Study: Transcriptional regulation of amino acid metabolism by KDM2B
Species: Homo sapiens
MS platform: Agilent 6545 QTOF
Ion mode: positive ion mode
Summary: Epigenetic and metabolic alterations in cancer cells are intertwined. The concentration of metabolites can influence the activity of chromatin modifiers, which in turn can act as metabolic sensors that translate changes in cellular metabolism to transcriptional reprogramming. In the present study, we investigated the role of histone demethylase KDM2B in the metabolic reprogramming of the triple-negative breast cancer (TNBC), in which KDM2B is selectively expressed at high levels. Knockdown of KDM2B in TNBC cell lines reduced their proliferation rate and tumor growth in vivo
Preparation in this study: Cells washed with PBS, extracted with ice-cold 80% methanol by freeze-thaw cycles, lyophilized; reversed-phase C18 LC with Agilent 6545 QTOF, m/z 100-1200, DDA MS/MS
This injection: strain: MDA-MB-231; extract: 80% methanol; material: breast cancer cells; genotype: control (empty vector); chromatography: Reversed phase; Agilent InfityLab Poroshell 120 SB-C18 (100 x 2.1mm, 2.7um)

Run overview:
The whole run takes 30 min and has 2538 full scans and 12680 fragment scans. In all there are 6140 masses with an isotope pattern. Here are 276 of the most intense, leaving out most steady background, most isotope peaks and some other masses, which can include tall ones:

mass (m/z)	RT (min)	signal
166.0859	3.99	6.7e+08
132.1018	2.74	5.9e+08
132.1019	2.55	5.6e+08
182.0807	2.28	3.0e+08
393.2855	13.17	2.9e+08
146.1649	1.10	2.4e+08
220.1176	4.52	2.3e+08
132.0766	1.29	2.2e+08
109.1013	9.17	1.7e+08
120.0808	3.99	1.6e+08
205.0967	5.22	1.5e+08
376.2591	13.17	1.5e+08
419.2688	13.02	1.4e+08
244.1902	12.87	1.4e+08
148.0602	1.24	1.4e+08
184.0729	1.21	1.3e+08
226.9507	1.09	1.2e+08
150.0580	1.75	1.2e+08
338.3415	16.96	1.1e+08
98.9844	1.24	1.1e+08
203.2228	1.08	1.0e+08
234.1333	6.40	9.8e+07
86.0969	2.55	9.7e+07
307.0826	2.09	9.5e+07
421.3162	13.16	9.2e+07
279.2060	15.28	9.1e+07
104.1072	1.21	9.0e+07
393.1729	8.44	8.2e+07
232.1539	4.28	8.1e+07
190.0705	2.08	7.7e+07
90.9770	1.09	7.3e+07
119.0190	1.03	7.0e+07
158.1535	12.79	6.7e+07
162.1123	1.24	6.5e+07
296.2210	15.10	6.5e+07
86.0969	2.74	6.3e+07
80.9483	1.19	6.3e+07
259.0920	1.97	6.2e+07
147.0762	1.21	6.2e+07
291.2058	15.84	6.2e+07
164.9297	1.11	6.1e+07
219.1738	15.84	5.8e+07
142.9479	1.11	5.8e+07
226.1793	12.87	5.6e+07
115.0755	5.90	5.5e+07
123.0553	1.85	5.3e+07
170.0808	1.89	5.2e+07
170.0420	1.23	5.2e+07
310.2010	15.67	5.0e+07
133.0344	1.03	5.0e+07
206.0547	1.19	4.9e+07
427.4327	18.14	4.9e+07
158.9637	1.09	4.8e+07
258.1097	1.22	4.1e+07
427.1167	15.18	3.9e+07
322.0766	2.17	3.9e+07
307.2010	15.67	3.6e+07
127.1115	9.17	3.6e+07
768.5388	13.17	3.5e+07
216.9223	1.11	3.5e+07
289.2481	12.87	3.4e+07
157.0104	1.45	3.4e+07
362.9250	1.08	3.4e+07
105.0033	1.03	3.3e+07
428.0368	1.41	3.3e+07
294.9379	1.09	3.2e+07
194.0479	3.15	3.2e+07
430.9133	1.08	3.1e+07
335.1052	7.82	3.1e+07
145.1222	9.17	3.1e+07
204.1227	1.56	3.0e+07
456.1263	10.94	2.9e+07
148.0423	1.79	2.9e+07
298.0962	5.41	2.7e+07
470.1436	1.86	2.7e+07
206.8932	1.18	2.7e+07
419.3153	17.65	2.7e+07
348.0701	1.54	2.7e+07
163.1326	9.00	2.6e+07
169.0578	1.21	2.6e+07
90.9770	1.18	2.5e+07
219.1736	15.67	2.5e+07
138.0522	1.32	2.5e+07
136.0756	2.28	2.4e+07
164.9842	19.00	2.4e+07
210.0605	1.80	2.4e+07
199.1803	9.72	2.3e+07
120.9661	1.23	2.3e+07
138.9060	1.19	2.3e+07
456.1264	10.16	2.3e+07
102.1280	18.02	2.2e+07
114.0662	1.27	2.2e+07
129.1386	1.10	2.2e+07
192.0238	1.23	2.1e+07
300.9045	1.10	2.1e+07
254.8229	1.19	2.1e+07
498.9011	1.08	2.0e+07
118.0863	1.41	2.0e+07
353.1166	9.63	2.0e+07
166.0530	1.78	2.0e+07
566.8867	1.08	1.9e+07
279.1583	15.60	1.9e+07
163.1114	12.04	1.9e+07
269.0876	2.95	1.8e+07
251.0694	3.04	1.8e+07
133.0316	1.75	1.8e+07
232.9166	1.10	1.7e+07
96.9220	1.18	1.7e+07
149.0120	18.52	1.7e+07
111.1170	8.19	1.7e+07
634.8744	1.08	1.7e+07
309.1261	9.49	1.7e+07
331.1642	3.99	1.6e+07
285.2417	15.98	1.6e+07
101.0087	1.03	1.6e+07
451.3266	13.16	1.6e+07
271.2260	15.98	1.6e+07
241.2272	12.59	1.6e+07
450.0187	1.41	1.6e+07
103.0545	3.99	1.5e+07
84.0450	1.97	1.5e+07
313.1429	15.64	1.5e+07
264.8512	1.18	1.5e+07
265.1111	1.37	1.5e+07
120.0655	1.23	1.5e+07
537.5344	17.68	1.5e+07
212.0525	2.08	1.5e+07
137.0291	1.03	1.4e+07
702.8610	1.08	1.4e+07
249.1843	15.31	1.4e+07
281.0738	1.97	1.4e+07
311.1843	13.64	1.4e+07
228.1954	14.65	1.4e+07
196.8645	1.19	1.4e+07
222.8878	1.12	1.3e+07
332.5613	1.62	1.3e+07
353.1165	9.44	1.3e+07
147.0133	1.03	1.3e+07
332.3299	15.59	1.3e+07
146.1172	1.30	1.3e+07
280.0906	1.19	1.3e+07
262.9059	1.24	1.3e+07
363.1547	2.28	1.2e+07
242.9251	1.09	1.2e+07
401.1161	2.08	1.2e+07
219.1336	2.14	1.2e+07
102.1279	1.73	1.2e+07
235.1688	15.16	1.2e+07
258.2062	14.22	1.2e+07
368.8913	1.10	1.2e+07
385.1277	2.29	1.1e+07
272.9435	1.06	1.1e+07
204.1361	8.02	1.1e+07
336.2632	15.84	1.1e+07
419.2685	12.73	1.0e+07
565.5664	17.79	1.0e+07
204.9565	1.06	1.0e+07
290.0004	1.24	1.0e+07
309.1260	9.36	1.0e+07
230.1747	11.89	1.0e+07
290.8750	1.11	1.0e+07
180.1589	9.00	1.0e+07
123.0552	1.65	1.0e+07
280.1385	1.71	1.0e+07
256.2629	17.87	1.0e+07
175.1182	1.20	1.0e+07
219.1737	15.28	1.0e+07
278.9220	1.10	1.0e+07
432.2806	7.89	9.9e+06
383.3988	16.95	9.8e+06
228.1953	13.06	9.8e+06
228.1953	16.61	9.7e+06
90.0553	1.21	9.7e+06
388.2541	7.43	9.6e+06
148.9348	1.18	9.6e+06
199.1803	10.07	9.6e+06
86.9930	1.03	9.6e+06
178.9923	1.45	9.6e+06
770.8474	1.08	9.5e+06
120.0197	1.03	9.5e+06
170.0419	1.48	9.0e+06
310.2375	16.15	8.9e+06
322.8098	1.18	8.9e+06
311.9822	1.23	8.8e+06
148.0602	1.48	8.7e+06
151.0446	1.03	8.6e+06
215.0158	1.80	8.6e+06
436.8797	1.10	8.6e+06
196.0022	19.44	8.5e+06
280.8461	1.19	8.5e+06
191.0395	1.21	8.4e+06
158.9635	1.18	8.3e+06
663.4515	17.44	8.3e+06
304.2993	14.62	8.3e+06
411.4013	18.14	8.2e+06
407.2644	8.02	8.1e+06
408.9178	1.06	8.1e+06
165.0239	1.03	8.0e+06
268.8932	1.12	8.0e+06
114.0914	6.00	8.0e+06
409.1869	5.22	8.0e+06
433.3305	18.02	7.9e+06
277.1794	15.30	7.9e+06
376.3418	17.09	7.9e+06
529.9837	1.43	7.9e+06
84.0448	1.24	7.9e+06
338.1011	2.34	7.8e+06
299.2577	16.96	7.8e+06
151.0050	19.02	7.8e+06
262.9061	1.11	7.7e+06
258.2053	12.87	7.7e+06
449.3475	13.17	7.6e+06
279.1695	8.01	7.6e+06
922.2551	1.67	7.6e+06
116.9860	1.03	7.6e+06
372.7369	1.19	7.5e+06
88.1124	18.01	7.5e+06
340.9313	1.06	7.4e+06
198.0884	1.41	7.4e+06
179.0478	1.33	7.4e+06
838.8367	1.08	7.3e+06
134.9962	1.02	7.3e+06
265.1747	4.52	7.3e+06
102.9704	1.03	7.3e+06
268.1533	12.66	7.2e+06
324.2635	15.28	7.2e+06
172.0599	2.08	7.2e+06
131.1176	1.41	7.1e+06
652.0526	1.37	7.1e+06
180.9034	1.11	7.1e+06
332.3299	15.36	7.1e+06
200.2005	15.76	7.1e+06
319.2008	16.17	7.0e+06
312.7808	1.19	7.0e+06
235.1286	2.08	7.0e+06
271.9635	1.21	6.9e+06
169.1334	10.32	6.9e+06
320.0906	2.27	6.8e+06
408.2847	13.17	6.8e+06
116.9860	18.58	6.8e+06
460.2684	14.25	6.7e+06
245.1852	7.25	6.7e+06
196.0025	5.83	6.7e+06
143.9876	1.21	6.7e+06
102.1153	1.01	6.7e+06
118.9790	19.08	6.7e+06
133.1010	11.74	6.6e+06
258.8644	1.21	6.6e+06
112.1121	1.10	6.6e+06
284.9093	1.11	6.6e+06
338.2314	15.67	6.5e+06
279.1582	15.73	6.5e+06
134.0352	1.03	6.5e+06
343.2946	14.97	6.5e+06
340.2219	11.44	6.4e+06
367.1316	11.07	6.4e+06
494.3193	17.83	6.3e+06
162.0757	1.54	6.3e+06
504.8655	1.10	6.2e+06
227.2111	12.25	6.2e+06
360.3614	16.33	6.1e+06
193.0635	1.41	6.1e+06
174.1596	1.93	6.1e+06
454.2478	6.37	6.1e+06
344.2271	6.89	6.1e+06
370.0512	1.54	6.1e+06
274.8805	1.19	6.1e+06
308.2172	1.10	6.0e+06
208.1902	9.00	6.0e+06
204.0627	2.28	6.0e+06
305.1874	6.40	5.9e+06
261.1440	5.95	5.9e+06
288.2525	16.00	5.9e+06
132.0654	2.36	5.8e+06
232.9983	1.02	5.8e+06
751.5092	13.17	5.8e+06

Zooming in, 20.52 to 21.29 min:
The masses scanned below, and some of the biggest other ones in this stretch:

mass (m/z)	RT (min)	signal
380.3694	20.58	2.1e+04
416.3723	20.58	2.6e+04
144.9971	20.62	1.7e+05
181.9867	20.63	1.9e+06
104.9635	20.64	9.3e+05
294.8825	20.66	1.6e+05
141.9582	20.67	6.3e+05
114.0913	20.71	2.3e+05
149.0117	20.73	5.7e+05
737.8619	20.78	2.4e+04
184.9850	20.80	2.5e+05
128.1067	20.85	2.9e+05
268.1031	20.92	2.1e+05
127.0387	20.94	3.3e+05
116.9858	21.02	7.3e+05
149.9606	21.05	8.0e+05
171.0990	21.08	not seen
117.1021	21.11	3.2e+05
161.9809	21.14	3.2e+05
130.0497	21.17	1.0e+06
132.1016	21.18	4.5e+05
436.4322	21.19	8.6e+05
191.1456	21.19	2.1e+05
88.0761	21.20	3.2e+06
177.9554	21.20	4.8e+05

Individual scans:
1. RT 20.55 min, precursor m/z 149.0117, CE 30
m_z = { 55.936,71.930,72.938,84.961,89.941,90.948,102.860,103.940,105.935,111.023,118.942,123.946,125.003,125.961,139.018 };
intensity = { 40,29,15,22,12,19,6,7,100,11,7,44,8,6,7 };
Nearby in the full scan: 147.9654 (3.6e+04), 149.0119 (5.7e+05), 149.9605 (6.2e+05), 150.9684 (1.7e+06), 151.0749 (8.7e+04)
Reads as inorganic or metal-containing ion. (p = 0.80)

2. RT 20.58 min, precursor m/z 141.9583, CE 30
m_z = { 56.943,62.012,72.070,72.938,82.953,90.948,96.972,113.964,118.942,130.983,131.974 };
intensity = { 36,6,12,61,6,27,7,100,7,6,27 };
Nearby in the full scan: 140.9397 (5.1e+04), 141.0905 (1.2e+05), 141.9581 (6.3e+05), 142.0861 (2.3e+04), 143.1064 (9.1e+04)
Reads as inorganic or metal-containing ion. (p = 0.80)

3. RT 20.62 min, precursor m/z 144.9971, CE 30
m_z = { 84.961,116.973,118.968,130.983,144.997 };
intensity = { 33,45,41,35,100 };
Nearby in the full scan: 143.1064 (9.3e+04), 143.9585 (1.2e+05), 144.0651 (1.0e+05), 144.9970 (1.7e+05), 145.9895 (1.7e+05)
Reads as inorganic or metal-containing ion. (p = 0.80)

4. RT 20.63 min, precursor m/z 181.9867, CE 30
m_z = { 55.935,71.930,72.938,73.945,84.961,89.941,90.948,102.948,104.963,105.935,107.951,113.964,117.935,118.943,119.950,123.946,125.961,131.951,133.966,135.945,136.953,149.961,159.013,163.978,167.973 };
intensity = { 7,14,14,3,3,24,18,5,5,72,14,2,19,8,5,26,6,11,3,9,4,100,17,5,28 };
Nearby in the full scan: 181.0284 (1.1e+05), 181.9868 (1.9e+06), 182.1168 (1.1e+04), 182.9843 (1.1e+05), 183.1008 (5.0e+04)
Reads as inorganic or metal-containing ion. (p = 0.80)

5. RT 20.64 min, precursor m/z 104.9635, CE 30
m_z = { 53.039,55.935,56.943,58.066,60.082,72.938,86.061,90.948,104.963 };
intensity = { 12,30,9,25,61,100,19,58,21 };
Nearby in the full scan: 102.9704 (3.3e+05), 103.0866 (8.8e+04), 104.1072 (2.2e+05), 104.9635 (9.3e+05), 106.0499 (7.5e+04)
Probably not a sample metabolite as such: iron adduct ion, FeCH5O2+. (p = 0.97)

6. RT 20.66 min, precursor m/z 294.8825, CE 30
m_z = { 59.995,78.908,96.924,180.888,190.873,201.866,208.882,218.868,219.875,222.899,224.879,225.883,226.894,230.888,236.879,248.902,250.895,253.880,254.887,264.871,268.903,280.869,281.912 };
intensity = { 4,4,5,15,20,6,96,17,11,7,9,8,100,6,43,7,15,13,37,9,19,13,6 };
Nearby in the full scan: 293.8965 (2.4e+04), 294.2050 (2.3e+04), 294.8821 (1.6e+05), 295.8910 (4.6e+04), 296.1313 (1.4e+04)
Reads as inorganic or metal-containing ion. (p = 0.80)

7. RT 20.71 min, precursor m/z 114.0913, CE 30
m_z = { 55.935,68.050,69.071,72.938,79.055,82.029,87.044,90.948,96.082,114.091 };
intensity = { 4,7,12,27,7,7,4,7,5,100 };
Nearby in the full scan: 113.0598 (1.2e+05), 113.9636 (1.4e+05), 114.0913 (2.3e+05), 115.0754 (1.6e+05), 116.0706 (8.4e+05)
Ion C6H12NO+, likely [M+H]+ of C6H11NO; structure open.

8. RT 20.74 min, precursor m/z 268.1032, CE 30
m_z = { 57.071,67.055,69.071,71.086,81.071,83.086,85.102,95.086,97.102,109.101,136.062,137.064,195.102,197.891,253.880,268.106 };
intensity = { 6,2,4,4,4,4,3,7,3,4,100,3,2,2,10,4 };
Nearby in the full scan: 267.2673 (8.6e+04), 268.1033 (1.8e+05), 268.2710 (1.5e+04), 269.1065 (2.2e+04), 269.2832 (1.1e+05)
[M+H]+ of C10H13N5O4; best candidate, uncertain: Adenosine, Nc1ncnc2c1ncn2C1OC(CO)C(O)C1O. (p = 0.54). Likely class: Purine nucleosides.
Assigned peaks:
57.071 = C4H9+
69.071 = C5H9+
81.071 = C6H9+
83.086 = C6H11+
95.086 = C7H11+
136.062 = C5H6N5+
268.106 = precursor
Possible structures for C10H13N5O4 [M+H]+ (probability):
Adenosine, Nc1ncnc2c1ncn2C1OC(CO)C(O)C1O: 0.54
not listed: 0.46

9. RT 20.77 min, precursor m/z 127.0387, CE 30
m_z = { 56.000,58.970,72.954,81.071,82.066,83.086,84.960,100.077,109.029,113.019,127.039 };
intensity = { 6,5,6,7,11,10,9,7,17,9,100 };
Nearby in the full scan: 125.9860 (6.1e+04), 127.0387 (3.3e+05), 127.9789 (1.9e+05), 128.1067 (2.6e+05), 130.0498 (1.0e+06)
Tentative composition C6H7O3+.

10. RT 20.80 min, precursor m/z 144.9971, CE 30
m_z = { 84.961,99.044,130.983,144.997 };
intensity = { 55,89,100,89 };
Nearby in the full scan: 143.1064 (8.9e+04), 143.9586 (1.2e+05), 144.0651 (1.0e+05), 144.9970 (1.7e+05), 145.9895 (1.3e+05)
Reads as inorganic or metal-containing ion. This scan alone may not settle the call. (p = 0.78)

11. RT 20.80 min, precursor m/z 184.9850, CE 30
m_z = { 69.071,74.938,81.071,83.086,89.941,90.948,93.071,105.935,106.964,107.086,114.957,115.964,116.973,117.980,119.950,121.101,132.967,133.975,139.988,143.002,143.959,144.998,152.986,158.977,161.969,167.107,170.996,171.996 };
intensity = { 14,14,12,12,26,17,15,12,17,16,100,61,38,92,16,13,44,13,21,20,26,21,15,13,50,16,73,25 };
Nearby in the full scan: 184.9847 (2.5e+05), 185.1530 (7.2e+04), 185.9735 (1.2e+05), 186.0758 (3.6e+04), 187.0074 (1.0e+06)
Reads as inorganic or metal-containing ion. (p = 0.80)

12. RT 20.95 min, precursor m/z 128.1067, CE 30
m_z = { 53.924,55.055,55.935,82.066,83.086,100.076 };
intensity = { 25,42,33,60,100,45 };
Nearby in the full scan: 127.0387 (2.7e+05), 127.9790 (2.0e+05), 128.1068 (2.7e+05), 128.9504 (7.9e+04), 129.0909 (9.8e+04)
The ion is C7H14NO+. (p = 1.00).
Assigned peaks:
55.055 = C4H7+ (loss of C3H7NO)
82.066 = C5H8N+ (loss of C2H6O)
83.086 = C6H11+ (loss of CH3NO)
100.076 = C5H10NO+ (loss of C2H4)
Possible structures for C7H13NO [M+H]+ (probability):
N-Cyclohexylformamide, O=CNC1CCCCC1: 0.21
not listed: 0.79

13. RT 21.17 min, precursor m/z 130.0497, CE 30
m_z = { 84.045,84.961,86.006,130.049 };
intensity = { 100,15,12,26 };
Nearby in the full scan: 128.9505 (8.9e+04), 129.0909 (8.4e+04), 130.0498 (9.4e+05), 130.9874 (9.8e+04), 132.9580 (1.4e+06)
The ion is C5H8NO3+. (p = 0.99). Likely class: Carboxylic acids and derivatives.
Assigned peaks:
84.045 = C4H6NO+ (loss of CH2O2)
130.049 = precursor

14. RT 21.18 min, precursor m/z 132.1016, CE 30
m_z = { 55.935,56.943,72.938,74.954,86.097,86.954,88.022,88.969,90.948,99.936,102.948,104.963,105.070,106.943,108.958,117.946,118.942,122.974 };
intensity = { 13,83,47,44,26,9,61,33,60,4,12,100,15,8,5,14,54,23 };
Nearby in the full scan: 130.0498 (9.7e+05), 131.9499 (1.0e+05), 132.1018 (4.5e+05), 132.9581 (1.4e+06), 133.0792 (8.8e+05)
The ion is C6H14NO2+. Some main peaks are unassigned, so the spectrum may be mixed.

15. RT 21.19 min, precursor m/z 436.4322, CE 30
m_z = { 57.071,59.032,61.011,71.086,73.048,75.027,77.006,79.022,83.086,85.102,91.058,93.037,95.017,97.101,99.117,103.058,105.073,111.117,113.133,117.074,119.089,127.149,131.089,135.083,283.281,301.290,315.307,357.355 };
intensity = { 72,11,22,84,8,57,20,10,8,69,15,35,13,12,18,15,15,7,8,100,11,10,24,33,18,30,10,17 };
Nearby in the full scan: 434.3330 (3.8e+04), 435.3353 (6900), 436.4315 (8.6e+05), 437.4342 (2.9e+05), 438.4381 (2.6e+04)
Fragments with one fitting formula: 113.133 C8H17+, 99.117 C7H15+, 97.101 C7H13+, 85.102 C6H13+, 83.086 C6H11+, 71.086 C5H11+.

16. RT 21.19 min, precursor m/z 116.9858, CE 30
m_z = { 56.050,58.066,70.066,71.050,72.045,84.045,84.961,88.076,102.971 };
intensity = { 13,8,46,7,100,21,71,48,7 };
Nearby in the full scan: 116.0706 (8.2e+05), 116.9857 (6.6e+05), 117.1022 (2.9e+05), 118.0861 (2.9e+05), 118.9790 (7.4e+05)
Neutral losses: CH4O to 84.961.

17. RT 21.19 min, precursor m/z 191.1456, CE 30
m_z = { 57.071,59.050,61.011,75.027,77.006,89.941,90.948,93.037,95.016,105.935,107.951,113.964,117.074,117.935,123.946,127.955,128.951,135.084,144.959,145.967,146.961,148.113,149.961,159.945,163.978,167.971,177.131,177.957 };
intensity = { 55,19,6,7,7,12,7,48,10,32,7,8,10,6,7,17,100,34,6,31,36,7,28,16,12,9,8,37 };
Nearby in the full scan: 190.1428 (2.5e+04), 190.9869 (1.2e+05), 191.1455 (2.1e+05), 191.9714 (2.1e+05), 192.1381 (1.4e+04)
Neutral losses: C4H8 to 135.084.

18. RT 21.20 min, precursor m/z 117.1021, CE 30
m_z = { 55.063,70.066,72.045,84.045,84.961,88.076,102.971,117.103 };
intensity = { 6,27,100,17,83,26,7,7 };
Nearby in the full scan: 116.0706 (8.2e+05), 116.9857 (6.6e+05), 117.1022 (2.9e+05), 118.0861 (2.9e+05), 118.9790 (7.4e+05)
Ion C5H13N2O+, likely [M+H]+ of C5H12N2O; structure open. (p = 0.90) The spectrum may be mixed.
Assigned peaks:
70.066 = C4H8N+ (loss of CH5NO)
72.045 = C3H6NO+ (loss of C2H7N)
88.076 = C4H10NO+ (loss of CH3N)
117.103 = precursor
Possible structures for C5H12N2O [M+H]+ (probability):
Tetramethylurea, CN(C)C(=O)N(C)C: 0.56
not listed: 0.44

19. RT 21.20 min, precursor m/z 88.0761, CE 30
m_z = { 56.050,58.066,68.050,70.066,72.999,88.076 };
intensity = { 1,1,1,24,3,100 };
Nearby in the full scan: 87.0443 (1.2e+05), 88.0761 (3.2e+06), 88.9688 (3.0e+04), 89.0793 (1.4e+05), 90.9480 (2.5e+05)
The ion is C4H10NO+. (p = 0.92).
Assigned peaks:
56.050 = C3H6N+ (loss of CH4O)
70.066 = C4H8N+ (loss of H2O)
88.076 = precursor
Possible structures (probability):
Diethanolamine, OCCNCCO as [M+H-H2O]+: 0.28
1,2-dimethylaziridin-2-ol, CN1CC1(C)O as [M+H]+: 0.05
2-(1-Aziridinyl)ethanol, OCCN1CC1 as [M+H]+: 0.04
not listed: 0.63

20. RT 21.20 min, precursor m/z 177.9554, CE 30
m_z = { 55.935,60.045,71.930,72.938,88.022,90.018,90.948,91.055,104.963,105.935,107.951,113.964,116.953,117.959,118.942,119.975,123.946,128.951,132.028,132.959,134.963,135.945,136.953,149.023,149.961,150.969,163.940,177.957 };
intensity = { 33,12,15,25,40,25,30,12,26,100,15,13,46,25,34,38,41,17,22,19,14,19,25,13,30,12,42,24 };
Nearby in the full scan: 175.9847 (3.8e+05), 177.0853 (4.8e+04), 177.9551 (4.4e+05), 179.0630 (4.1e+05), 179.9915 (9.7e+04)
Reads as inorganic or metal-containing ion. (p = 0.80)

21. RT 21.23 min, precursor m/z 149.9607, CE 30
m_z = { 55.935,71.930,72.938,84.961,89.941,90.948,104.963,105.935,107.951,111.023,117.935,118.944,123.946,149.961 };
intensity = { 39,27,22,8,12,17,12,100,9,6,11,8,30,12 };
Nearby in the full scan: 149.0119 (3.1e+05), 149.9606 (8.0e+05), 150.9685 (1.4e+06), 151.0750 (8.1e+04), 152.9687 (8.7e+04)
Reads as inorganic or metal-containing ion. (p = 0.80)

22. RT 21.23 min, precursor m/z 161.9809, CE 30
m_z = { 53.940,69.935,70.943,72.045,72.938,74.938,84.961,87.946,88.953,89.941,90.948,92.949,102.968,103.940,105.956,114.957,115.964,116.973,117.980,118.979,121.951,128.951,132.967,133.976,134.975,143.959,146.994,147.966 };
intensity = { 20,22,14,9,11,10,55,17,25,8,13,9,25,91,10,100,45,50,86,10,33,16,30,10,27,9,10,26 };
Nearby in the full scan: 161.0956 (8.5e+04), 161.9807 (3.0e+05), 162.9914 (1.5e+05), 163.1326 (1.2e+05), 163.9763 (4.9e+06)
Reads as inorganic or metal-containing ion. (p = 0.80)

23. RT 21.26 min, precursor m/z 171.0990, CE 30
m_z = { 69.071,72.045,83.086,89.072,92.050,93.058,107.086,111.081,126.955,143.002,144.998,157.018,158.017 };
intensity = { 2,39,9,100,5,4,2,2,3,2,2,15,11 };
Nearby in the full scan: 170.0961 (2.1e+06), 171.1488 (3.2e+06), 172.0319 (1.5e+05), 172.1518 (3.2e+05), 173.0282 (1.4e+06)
Tentative composition C12H12N+. What was isolated is the M+1 isotope of that ion.

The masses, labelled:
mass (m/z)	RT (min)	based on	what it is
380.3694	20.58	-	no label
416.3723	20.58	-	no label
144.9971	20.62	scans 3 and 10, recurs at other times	probably an inorganic or metal-containing ion (perhaps background, or a peak's tail)
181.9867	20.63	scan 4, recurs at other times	probably an inorganic or metal-containing ion (perhaps background, or a peak's tail)
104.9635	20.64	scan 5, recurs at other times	probably an iron adduct ion (perhaps background, or a peak's tail)
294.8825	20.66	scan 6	probably an inorganic or metal-containing ion
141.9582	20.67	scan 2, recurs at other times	probably an inorganic or metal-containing ion (perhaps background, or a peak's tail)
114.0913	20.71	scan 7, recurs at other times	probably C6H11NO [M+H]+ (perhaps background, or a peak's tail)
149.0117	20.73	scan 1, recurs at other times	probably an inorganic or metal-containing ion (perhaps background, or a peak's tail)
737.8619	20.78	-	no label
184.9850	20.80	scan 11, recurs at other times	probably an inorganic or metal-containing ion (perhaps background, or a peak's tail)
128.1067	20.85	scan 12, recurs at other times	C7H14NO+ (perhaps background, or a peak's tail)
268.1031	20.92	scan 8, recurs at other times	tentatively Adenosine, C10H13N5O4 [M+H]+ (perhaps background, or a peak's tail)
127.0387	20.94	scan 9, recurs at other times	tentatively C6H7O3+ (perhaps background, or a peak's tail)
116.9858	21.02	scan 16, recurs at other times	no label (perhaps background, or a peak's tail)
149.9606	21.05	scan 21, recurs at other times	probably an inorganic or metal-containing ion (perhaps background, or a peak's tail)
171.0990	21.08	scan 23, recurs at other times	perhaps an isotope peak of C12H12N+ (not in the survey scan, so doubtful) (perhaps background, or a peak's tail)
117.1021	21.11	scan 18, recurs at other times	probably C5H12N2O [M+H]+ (the spectrum may be mixed) (perhaps background, or a peak's tail)
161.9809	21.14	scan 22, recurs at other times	probably an inorganic or metal-containing ion (perhaps background, or a peak's tail)
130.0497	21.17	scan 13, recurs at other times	C5H8NO3+ (perhaps background, or a peak's tail)
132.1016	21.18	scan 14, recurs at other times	probably C6H14NO2+ (the spectrum may be mixed) (perhaps background, or a peak's tail)
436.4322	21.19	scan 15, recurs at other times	no label (perhaps background, or a peak's tail)
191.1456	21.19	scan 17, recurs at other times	no label (perhaps background, or a peak's tail)
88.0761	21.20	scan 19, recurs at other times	C4H10NO+ (perhaps background, or a peak's tail)
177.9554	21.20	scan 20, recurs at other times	probably an inorganic or metal-containing ion (perhaps background, or a peak's tail)